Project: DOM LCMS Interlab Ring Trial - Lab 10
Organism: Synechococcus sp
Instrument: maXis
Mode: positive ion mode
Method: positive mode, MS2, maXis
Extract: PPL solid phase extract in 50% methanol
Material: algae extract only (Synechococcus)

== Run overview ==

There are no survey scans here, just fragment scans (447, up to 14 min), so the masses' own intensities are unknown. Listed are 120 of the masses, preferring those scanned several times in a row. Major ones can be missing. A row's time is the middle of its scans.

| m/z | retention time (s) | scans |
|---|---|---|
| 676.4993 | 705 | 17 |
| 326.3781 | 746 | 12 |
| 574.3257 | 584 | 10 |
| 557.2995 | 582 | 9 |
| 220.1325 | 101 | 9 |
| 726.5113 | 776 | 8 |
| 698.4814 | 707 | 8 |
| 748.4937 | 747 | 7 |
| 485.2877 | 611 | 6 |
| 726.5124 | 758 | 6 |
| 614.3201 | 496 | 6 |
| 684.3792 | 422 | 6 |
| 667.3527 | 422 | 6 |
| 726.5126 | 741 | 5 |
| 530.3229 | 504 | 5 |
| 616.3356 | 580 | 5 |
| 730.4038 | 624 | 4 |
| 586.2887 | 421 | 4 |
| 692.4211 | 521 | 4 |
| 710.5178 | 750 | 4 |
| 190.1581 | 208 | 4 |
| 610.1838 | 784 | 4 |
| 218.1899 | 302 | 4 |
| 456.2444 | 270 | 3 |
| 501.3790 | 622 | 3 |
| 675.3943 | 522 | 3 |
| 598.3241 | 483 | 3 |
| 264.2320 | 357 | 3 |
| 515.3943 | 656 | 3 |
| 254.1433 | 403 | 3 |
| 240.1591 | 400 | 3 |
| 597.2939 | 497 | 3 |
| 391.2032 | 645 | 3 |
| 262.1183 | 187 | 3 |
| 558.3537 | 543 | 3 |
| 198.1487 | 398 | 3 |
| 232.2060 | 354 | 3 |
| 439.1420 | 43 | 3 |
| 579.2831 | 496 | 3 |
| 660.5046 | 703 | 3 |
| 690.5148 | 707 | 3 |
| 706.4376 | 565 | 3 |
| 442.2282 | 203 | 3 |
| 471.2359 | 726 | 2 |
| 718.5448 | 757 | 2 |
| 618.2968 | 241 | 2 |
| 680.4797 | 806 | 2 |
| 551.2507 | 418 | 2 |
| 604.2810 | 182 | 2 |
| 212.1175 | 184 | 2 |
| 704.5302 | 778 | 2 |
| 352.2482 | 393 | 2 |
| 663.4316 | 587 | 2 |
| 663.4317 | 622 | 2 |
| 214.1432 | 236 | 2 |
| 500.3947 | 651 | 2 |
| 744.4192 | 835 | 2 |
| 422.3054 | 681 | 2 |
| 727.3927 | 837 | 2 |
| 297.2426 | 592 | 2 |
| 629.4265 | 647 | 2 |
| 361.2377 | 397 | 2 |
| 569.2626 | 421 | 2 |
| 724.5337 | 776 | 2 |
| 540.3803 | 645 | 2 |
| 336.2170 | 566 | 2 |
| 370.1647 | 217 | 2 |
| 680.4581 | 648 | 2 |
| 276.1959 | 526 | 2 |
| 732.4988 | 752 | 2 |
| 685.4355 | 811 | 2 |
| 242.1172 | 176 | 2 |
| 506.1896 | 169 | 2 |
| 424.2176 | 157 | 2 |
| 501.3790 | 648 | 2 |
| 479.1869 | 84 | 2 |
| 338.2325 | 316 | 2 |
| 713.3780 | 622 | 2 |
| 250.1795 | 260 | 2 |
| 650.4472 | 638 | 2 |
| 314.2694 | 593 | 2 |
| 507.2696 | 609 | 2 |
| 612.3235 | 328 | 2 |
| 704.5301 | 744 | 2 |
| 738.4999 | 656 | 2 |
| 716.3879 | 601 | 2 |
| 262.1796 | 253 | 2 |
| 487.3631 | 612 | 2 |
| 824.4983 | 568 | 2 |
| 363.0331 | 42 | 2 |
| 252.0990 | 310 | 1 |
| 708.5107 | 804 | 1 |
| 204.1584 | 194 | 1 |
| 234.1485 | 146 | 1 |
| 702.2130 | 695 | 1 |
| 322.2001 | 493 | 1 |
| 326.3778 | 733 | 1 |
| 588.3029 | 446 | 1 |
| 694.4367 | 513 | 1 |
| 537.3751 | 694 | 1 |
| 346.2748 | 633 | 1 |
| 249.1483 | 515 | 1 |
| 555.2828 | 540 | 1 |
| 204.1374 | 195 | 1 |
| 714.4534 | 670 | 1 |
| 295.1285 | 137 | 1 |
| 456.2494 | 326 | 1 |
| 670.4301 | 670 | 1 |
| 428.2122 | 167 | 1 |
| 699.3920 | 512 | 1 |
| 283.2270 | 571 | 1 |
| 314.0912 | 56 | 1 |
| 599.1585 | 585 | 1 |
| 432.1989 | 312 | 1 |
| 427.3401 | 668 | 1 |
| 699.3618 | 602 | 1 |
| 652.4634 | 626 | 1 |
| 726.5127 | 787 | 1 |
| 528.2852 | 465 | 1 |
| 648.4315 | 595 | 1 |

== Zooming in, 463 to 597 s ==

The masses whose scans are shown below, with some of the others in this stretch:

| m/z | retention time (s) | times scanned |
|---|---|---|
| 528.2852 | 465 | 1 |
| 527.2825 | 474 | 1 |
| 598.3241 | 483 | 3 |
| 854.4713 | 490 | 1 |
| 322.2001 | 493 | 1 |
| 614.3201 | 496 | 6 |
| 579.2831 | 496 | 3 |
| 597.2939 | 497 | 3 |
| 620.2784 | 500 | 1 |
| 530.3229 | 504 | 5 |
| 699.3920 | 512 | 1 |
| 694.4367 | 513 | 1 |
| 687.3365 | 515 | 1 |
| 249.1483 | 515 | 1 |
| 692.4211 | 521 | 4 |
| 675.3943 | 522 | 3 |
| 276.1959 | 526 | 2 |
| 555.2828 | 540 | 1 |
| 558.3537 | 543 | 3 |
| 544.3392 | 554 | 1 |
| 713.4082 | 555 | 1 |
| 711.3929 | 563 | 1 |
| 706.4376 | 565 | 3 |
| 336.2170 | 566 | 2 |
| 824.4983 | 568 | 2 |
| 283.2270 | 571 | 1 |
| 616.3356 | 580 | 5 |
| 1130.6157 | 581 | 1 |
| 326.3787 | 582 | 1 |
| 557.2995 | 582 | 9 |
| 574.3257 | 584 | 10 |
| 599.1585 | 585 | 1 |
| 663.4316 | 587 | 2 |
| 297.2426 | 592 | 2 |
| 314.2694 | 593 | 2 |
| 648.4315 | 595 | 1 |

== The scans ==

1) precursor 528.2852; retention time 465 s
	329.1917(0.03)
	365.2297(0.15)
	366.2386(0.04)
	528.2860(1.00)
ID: Best ion formula, uncertain: C32H38N3O4+. Confidence 0.54.
Peak formulas, by exact mass:
365.2297: C19H31N3O4+•
528.2860: C32H38N3O4+ precursor

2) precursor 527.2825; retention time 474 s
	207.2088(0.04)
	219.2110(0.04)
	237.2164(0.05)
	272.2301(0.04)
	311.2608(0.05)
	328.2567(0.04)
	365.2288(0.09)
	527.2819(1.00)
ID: Best ion formula, uncertain: C25H44NaO10+. Another ion of the same compound would help confirm this.

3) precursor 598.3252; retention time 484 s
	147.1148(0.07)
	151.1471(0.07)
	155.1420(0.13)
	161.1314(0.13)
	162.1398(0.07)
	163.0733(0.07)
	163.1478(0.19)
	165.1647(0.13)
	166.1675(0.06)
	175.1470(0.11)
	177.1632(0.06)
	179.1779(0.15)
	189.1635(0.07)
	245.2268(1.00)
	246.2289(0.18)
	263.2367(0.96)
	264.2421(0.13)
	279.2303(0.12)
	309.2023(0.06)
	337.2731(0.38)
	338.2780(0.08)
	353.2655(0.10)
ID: Small ions: 163.1478 C12H19+, 161.1314 C12H17+, 151.1471 C11H19+.

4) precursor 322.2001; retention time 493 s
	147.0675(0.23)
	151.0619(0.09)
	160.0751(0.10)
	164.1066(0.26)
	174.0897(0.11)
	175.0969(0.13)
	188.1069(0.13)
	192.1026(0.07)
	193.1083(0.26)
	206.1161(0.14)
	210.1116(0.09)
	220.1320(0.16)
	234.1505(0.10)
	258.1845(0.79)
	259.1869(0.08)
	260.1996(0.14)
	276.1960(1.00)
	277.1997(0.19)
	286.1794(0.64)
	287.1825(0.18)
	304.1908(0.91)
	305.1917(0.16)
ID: C18H28NO4+; most likely C18H27NO4 as [M+H]+. No structure assigned. Confidence 0.95.
Peak formulas, by exact mass:
147.0675: C9H9NO+•
160.0751: C10H10NO+
164.1066: C10H14NO+
188.1069: C12H14NO+
193.1083: C11H15NO2+•
206.1161: C12H16NO2+
210.1116: C11H16NO3+
220.1320: C13H18NO2+
258.1845: C17H24NO+
260.1996: C17H26NO+
276.1960: C17H26NO2+
286.1794: C18H24NO2+
304.1908: C18H26NO3+

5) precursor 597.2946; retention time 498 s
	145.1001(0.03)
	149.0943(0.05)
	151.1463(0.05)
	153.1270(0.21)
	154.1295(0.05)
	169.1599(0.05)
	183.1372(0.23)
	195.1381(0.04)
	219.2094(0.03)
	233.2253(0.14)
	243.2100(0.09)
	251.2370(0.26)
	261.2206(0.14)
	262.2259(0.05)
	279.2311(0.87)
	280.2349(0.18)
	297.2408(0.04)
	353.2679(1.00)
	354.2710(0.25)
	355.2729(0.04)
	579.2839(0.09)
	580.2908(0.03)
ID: Best formula C29H37FN8O5 as [M+H]+; not identified further.
Peak formulas, by exact mass:
153.1270: C10H17O+
183.1372: C11H19O2+
233.2253: C17H29+
251.2370: C17H31O+
579.2839: C29H36FN8O4+

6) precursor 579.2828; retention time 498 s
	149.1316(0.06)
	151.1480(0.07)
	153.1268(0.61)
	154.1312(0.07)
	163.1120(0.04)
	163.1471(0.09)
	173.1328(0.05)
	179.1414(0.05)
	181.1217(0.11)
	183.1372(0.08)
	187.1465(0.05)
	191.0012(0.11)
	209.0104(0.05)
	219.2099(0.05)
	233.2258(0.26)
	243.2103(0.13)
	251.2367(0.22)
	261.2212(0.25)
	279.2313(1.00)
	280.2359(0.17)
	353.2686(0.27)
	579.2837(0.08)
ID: Comes out with scan 5, and the two masses fit one molecule, C29H37FN8O5, as [M+H]+ there and [M+H-H2O]+ here. Without that clue: Small ions: 163.1471 C12H19+, 153.1268 C10H17O+, 151.1480 C11H19+, 149.1316 C11H17+.

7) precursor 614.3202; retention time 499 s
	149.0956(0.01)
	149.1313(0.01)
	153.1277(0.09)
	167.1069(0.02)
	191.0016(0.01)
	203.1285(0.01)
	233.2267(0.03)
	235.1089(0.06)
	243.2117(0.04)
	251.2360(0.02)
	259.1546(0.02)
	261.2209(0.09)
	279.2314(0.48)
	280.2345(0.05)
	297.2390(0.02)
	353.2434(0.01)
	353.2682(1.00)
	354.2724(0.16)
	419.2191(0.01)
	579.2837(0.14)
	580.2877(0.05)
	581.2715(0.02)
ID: Comes out with scan 5, and the two masses fit one molecule, C29H37FN8O5, as [M+H]+ there and [M+NH4]+ here. From this scan alone: Best ion formula, uncertain: C27H52NO12S+. Confidence 0.53.
Peak formulas, by exact mass:
153.1277: C10H17O+
261.2209: C18H29O+
279.2314: C18H31O2+
353.2682: C21H37O4+
579.2837: C27H47O11S+

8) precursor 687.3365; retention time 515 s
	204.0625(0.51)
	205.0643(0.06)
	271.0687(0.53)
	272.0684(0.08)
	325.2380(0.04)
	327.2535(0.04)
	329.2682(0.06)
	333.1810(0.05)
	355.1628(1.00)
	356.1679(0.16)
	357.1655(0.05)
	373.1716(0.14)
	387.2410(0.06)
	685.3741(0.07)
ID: Composition C36H48N4NaO8+; not identified further. Confidence 0.97.
Peak formulas, by exact mass:
204.0625: C9H11NNaO3+
271.0687: C12H12N2NaO4+
325.2380: C20H29N4+

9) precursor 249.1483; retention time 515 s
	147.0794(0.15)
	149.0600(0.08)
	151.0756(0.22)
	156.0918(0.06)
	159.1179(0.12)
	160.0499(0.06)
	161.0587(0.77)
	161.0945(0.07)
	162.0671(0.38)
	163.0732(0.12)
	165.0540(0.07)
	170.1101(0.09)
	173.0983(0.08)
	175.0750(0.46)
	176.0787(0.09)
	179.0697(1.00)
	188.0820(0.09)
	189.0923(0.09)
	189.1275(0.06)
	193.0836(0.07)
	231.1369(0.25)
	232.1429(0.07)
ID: Composition C15H21O3+; not identified further. Confidence 1.00.
Peak formulas, by exact mass:
147.0794: C10H11O+
149.0600: C9H9O2+
151.0756: C9H11O2+
161.0587: C10H9O2+
162.0671: C10H10O2+•
165.0540: C9H9O3+
175.0750: C11H11O2+
179.0697: C10H11O3+
189.1275: C13H17O+
231.1369: C15H19O2+

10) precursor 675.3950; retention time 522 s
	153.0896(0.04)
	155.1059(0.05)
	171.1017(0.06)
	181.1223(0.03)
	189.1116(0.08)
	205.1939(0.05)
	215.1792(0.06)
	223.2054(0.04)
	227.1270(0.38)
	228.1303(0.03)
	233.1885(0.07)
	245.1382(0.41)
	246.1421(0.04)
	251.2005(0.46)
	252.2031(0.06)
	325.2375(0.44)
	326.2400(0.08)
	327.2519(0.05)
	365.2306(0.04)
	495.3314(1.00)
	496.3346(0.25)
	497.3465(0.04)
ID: Best ion formula, uncertain: C34H59O13+. Another ion of the same compound would help confirm this. Confidence 0.77.
Peak formulas, by exact mass:
155.1059: C9H15O2+
171.1017: C9H15O3+
189.1116: C9H17O4+
205.1939: C15H25+
215.1792: C16H23+
227.1270: C12H19O4+
233.1885: C16H25O+
245.1382: C12H21O5+
251.2005: C16H27O2+
325.2375: C19H33O4+
327.2519: C19H35O4+
495.3314: C28H47O7+

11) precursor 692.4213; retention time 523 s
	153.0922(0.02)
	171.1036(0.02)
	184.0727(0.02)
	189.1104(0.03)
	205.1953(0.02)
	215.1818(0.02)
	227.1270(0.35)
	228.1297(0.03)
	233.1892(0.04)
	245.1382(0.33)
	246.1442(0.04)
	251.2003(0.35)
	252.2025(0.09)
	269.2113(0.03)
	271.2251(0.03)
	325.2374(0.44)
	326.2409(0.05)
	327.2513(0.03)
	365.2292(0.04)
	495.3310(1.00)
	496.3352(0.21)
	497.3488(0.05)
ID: C34H62NO13+; most likely C34H58O13 as [M+NH4]+. No structure assigned. Confidence 0.75.
Peak formulas, by exact mass:
227.1270: C12H19O4+
245.1382: C12H21O5+
251.2003: C16H27O2+
325.2374: C19H33O4+
495.3310: C28H47O7+

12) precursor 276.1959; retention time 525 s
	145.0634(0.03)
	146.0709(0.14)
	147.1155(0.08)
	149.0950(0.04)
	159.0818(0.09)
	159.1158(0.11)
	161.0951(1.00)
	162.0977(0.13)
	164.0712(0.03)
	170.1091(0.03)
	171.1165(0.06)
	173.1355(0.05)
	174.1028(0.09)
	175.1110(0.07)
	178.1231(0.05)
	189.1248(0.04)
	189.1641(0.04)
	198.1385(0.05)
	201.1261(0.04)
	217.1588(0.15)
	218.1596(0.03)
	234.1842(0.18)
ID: Composition C17H26NO2+; not identified further. Confidence 0.99.
Peak formulas, by exact mass:
147.1155: C11H15+
149.0950: C10H13O+
159.1158: C12H15+
161.0951: C11H13O+
171.1165: C13H15+
175.1110: C12H15O+
189.1641: C14H21+
217.1588: C15H21O+
234.1842: C15H24NO+

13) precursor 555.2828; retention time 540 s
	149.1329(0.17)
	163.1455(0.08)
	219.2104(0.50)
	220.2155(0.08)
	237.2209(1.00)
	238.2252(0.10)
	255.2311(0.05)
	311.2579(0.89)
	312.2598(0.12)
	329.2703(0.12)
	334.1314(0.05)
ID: A weak lead: SQMG 16:1, C25H46O11S, [M+H]+. Confidence 0.67.
Peak formulas, by exact mass:
149.1329: C11H17+
219.2104: C16H27+
237.2209: C16H29O+
255.2311: C16H31O2+
311.2579: C19H35O3+

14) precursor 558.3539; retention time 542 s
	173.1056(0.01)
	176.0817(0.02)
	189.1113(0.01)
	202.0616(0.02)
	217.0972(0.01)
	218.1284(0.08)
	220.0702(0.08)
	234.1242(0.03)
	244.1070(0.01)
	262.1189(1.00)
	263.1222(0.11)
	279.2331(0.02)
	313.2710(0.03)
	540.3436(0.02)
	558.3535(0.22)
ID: Formula candidates: C31H48N3O6+ 0.51. If right, neutral C31H47N3O6, [M+H]+. Under C31H48N3O6+: assigned product ions: 220.0702 C10H10N3O3+, 218.1284 C12H16N3O+.

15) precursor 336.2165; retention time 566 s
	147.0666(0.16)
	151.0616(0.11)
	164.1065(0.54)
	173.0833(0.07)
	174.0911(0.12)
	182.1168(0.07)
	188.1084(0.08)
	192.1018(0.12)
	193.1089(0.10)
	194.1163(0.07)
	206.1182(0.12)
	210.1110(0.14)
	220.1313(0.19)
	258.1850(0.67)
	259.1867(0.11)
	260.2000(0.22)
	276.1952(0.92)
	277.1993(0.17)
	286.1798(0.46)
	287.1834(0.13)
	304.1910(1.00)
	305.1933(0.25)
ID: C19H30NO4+; most likely C19H29NO4 as [M+H]+. No structure assigned. Confidence 0.97.
Peak formulas, by exact mass:
147.0666: C9H9NO+•
151.0616: C8H9NO2+•
164.1065: C10H14NO+
174.0911: C11H12NO+
182.1168: C10H16NO2+
192.1018: C11H14NO2+
194.1163: C11H16NO2+
210.1110: C11H16NO3+
220.1313: C13H18NO2+
258.1850: C17H24NO+
260.2000: C17H26NO+
276.1952: C17H26NO2+
286.1798: C18H24NO2+
304.1910: C18H26NO3+

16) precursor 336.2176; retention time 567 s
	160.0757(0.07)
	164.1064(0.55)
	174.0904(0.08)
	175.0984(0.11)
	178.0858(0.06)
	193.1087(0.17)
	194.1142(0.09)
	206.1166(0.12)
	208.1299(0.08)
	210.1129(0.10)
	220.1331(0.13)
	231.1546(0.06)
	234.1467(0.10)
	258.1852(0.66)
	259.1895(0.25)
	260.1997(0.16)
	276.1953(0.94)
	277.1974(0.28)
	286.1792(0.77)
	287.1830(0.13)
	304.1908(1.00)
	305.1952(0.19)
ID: C19H30NO4+; most likely C19H29NO4 as [M+H]+. No structure assigned. Confidence 0.97.
Peak formulas, by exact mass:
160.0757: C10H10NO+
164.1064: C10H14NO+
174.0904: C11H12NO+
175.0984: C11H13NO+•
178.0858: C10H12NO2+
193.1087: C11H15NO2+•
206.1166: C12H16NO2+
220.1331: C13H18NO2+
258.1852: C17H24NO+
260.1997: C17H26NO+
276.1953: C17H26NO2+
286.1792: C18H24NO2+
304.1908: C18H26NO3+

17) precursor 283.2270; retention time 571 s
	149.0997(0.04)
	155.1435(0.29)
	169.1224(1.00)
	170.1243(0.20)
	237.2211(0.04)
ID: Formula candidates: C17H31O3+ 0.64. Under C17H31O3+: fragments: 169.1224 C10H17O2+, 155.1435 C10H19O+.

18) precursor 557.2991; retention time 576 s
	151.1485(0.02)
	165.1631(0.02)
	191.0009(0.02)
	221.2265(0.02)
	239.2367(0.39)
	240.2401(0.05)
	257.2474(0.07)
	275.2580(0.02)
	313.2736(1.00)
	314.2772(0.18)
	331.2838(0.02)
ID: A weak lead: SQMG 16:0, C25H48O11S, [M+H]+. Confidence 0.65.
Peak formulas, by exact mass:
239.2367: C16H31O+
257.2474: C16H33O2+
313.2736: C19H37O3+

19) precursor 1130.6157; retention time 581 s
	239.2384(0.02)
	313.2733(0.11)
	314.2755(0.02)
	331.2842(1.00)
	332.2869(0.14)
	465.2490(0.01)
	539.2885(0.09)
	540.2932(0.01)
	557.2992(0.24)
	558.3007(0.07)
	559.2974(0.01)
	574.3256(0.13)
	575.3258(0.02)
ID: Appears at about the same time as scan 18, and the two masses fit one molecule, C25H48O11S, as [M+H]+ there and [2M+NH4]+ here. A weak lead: SQMG 16:0, C25H48O11S, [2M+NH4]+. Another ion of the same compound would help confirm this. Confidence 0.61.
Peak formulas, by exact mass:
313.2733: C19H37O3+
331.2842: C19H39O4+

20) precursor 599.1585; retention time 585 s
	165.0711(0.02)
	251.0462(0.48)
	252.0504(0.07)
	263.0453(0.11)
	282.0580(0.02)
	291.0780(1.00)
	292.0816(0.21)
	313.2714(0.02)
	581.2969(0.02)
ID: Composition C30H33O9P2+; not identified further. Confidence 0.98. Class: Organic phosphoric acids and derivatives.
Peak formulas, by exact mass:
251.0462: C12H12O4P+
263.0453: C13H12O4P+

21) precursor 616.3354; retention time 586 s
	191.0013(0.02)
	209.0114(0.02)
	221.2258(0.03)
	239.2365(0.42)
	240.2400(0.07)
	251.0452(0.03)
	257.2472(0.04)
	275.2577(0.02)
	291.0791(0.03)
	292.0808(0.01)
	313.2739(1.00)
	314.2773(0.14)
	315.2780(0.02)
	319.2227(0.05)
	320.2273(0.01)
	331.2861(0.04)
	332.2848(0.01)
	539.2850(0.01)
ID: Best ion formula, uncertain: C27H54NO12S+. Confidence 0.66.
Peak formulas, by exact mass:
239.2365: C16H31O+
313.2739: C19H37O3+

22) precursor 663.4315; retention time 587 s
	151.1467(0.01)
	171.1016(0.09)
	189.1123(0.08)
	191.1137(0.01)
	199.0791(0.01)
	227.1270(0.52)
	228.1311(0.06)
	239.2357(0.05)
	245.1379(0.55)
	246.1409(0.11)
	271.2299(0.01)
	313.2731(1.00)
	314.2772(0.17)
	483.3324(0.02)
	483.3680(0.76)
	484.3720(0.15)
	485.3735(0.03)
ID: C34H63O12+; most likely C34H62O12 as [M+H]+. No structure assigned. Confidence 0.80.
Peak formulas, by exact mass:
171.1016: C9H15O3+
189.1123: C9H17O4+
227.1270: C12H19O4+
239.2357: C16H31O+
245.1379: C12H21O5+
313.2731: C19H37O3+
483.3680: C28H51O6+

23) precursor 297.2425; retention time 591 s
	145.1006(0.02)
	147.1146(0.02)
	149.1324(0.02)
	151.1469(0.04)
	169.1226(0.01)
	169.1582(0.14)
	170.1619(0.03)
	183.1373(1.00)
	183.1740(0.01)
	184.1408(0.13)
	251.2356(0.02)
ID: Composition C18H33O3+; not identified further. Confidence 0.96.
Peak formulas, by exact mass:
151.1469: C11H19+
169.1582: C11H21O+
183.1373: C11H19O2+

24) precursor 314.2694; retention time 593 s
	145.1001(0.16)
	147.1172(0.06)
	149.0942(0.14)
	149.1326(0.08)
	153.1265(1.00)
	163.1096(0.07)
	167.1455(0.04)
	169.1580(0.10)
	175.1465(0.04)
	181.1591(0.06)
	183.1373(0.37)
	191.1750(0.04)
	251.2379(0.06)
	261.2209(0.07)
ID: Composition C18H36NO3+; not identified further. Confidence 0.99.
Peak formulas, by exact mass:
145.1001: C11H13+
147.1172: C11H15+
149.1326: C11H17+
153.1265: C10H17O+
169.1580: C11H21O+
183.1373: C11H19O2+
261.2209: C18H29O+

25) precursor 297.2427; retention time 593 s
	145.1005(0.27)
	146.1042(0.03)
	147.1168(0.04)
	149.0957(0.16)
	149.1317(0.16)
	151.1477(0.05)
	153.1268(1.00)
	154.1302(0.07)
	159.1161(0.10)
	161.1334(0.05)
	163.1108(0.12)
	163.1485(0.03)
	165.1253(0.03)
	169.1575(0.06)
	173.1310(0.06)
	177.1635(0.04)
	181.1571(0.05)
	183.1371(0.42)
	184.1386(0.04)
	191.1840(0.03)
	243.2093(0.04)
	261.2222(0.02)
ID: Composition C18H33O3+; not identified further. Confidence 0.98.
Peak formulas, by exact mass:
145.1005: C11H13+
149.0957: C10H13O+
149.1317: C11H17+
151.1477: C11H19+
153.1268: C10H17O+
159.1161: C12H15+
163.1108: C11H15O+
169.1575: C11H21O+
183.1371: C11H19O2+

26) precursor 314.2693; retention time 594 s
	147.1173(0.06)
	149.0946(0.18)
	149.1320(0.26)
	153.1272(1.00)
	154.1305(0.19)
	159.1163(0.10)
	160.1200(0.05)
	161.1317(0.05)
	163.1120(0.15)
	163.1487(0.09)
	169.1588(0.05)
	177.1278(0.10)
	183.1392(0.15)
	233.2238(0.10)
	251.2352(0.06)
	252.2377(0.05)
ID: Composition C18H36NO3+; not identified further. Confidence 0.99.
Peak formulas, by exact mass:
149.0946: C10H13O+
149.1320: C11H17+
153.1272: C10H17O+
159.1163: C12H15+
161.1317: C12H17+
163.1120: C11H15O+
169.1588: C11H21O+
251.2352: C17H31O+

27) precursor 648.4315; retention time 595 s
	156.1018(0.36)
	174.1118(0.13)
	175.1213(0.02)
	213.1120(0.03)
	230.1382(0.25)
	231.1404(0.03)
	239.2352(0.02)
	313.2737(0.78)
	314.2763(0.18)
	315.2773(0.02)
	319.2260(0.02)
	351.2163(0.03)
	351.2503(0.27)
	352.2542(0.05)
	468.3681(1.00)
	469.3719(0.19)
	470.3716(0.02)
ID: Precursor loses C6H12O6 to 468.3681. Small ions: 156.1018 C8H14NO2+.

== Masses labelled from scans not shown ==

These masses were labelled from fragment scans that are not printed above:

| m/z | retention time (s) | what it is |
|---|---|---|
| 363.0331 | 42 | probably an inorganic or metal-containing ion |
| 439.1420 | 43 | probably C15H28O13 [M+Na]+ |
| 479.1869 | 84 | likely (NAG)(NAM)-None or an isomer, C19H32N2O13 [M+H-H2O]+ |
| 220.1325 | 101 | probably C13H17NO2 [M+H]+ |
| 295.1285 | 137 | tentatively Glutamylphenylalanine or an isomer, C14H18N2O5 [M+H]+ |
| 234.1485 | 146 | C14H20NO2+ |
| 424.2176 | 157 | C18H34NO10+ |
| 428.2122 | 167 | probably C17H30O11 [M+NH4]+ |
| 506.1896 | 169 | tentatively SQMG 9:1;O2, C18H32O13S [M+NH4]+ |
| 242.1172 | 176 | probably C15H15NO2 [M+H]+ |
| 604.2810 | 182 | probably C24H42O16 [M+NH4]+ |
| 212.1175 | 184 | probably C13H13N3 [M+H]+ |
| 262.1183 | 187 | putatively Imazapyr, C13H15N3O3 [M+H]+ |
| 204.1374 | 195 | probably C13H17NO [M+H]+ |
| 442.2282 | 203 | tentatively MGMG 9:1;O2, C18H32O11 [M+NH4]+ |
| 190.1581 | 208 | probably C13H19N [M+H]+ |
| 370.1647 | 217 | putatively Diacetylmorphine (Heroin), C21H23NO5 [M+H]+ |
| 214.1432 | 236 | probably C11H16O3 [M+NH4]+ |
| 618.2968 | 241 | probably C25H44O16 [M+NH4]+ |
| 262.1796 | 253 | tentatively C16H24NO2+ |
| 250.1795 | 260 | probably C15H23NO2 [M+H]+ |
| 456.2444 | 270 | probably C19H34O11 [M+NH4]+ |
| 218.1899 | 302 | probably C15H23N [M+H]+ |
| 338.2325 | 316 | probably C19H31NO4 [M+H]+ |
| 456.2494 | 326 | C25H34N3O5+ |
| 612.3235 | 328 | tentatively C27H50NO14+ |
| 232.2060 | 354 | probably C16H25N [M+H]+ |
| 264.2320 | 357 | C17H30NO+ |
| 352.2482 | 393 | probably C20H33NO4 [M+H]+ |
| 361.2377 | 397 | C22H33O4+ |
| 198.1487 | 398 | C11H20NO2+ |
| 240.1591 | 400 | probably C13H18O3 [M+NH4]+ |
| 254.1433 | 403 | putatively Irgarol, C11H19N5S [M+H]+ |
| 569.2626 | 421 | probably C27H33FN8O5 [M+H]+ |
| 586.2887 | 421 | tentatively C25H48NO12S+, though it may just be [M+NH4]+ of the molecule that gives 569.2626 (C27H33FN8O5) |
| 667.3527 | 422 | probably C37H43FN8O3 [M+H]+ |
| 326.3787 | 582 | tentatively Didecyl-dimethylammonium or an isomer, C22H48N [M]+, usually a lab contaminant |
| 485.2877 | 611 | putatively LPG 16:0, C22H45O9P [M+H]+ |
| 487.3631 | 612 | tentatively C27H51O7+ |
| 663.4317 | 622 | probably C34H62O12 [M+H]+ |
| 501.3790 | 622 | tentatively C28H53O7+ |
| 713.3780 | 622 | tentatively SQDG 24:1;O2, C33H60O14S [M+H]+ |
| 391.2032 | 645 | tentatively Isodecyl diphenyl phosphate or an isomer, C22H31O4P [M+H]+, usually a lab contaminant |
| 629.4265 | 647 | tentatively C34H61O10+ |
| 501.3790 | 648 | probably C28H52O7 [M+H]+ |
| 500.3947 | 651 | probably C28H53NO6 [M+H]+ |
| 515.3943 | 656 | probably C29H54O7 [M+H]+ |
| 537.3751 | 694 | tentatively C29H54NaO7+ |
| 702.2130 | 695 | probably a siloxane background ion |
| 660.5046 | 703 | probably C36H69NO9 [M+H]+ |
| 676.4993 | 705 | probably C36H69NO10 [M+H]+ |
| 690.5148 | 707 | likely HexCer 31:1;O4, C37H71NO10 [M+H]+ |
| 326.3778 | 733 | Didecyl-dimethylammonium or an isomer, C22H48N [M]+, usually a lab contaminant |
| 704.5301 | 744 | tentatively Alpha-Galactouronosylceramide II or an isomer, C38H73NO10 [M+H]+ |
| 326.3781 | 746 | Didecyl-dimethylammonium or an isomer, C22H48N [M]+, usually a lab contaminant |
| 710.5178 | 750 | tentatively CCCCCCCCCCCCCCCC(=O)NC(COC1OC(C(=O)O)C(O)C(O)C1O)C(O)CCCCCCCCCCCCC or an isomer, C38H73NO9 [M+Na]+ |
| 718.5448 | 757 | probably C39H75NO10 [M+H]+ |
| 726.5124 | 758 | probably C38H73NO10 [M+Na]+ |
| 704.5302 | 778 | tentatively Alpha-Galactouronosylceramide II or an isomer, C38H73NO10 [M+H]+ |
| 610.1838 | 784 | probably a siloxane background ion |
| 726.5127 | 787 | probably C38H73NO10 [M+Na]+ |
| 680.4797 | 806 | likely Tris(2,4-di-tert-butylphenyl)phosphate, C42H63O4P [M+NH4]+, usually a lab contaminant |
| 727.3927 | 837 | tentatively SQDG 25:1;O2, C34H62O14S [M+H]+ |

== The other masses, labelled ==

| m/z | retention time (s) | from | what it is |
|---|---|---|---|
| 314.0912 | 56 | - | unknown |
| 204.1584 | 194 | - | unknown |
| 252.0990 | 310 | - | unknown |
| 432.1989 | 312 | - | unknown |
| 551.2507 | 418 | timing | probably [M+H-H2O]+ of the molecule that gives 569.2626 (C27H33FN8O5) |
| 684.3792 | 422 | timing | probably [M+NH4]+ of the molecule that gives 667.3527 (C37H43FN8O3) |
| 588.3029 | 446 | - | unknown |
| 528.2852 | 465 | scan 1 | tentatively C32H38N3O4+ |
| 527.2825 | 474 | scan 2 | tentatively C25H44NaO10+ |
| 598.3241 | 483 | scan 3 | unknown |
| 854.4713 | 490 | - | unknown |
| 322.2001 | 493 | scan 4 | probably C18H27NO4 [M+H]+ |
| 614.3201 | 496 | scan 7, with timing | tentatively C27H52NO12S+, though it may just be [M+NH4]+ of the molecule that gives 597.2939 (C29H37FN8O5) |
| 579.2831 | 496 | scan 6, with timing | probably [M+H-H2O]+ of the molecule that gives 597.2939 (C29H37FN8O5) |
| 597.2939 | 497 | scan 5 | probably C29H37FN8O5 [M+H]+ |
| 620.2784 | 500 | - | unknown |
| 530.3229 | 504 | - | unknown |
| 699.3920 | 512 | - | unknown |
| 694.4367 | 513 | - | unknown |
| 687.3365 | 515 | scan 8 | C36H48N4NaO8+ |
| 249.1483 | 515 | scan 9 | C15H21O3+ |
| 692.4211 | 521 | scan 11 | probably C34H58O13 [M+NH4]+ |
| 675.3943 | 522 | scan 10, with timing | probably [M+H]+ of the molecule that gives 692.4211 (C34H58O13) |
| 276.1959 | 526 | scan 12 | C17H26NO2+ |
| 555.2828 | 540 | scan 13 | tentatively SQMG 16:1, C25H46O11S [M+H]+ |
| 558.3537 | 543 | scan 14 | unknown |
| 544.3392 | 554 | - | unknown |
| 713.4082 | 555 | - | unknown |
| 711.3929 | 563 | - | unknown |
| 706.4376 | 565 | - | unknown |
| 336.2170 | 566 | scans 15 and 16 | probably C19H29NO4 [M+H]+ |
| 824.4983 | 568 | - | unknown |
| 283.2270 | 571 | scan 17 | unknown |
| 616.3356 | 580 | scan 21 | tentatively C27H54NO12S+ |
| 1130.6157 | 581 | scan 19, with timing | probably [2M+NH4]+ of the molecule that gives 557.2995 (tentatively SQMG 16:0) |
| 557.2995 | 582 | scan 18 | tentatively SQMG 16:0, C25H48O11S [M+H]+ |
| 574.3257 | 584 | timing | probably [M+NH4]+ of the molecule that gives 557.2995 (tentatively SQMG 16:0) |
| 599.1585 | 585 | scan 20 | C30H33O9P2+ |
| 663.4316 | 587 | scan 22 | probably C34H62O12 [M+H]+ |
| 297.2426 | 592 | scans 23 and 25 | C18H33O3+ |
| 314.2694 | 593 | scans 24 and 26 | C18H36NO3+ |
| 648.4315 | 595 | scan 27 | unknown |
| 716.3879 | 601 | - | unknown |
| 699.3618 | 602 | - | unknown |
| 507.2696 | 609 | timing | probably [M+Na]+ of the molecule that gives 485.2877 (putatively LPG 16:0) |
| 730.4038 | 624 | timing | probably [M+NH4]+ of the molecule that gives 713.3780 (tentatively SQDG 24:1;O2) |
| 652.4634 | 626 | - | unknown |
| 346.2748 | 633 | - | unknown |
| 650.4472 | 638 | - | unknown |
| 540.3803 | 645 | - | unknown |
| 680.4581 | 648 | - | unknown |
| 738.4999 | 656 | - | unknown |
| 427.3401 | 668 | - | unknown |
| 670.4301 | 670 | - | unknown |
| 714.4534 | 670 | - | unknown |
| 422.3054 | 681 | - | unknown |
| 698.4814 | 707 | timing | probably [M+Na]+ of the molecule that gives 676.4993 (C36H69NO10) |
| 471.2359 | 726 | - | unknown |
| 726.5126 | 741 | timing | probably [M+Na]+ of the molecule that gives 704.5301 (tentatively Alpha-Galactouronosylceramide II or an isomer) |
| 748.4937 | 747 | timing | probably [M+2Na-H]+ of the molecule that gives 704.5301 (tentatively Alpha-Galactouronosylceramide II or an isomer) |
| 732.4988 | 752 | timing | probably [M+2Na-H]+ of the molecule that gives 710.5178 (C38H73NO9) |
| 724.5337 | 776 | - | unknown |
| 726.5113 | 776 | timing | probably [M+Na]+ of the molecule that gives 704.5302 (tentatively Alpha-Galactouronosylceramide II or an isomer) |
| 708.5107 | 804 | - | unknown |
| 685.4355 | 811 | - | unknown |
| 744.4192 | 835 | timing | probably [M+NH4]+ of the molecule that gives 727.3927 (tentatively SQDG 25:1;O2) |

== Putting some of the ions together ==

- At 421 s, 2 masses probably come from one molecule, C27H33FN8O5: 569.2626 [M+H]+ and 551.2507 [M+H-H2O]+.
- At 422 s, 2 masses probably come from one molecule, C37H43FN8O3: 667.3527 [M+H]+ and 684.3792 [M+NH4]+.
- At 497 s, 2 masses probably come from one molecule, C29H37FN8O5: 597.2939 [M+H]+ and 579.2831 [M+H-H2O]+.
- At 521 s, 2 masses probably come from one molecule, C34H58O13: 692.4211 [M+NH4]+ and 675.3943 [M+H]+.
- At 582 s, 3 masses probably come from one molecule, tentatively SQMG 16:0 (C25H48O11S): 557.2995 [M+H]+, 574.3257 [M+NH4]+ and 1130.6157 [2M+NH4]+.
- At 611 s, 2 masses probably come from one molecule, putatively LPG 16:0 (C22H45O9P): 485.2877 [M+H]+ and 507.2696 [M+Na]+.
- At 622 s, 2 masses probably come from one molecule, tentatively SQDG 24:1;O2 (C33H60O14S): 713.3780 [M+H]+ and 730.4038 [M+NH4]+.
- At 705 s, 2 masses probably come from one molecule, C36H69NO10: 676.4993 [M+H]+ and 698.4814 [M+Na]+.
- At 744 s, 3 masses probably come from one molecule, tentatively Alpha-Galactouronosylceramide II or an isomer (C38H73NO10): 704.5301 [M+H]+, 726.5126 [M+Na]+ and 748.4937 [M+2Na-H]+.
- At 750 s, 2 masses probably come from one molecule, tentatively CCCCCCCCCCCCCCCC(=O)NC(COC1OC(C(=O)O)C(O)C(O)C1O)C(O)CCCCCCCCCCCCC or an isomer (C38H73NO9): 710.5178 [M+Na]+ and 732.4988 [M+2Na-H]+.
- At 778 s, 2 masses probably come from one molecule, tentatively Alpha-Galactouronosylceramide II or an isomer (C38H73NO10): 704.5302 [M+H]+ and 726.5113 [M+Na]+.
- At 837 s, 2 masses probably come from one molecule, tentatively SQDG 25:1;O2 (C34H62O14S): 727.3927 [M+H]+ and 744.4192 [M+NH4]+.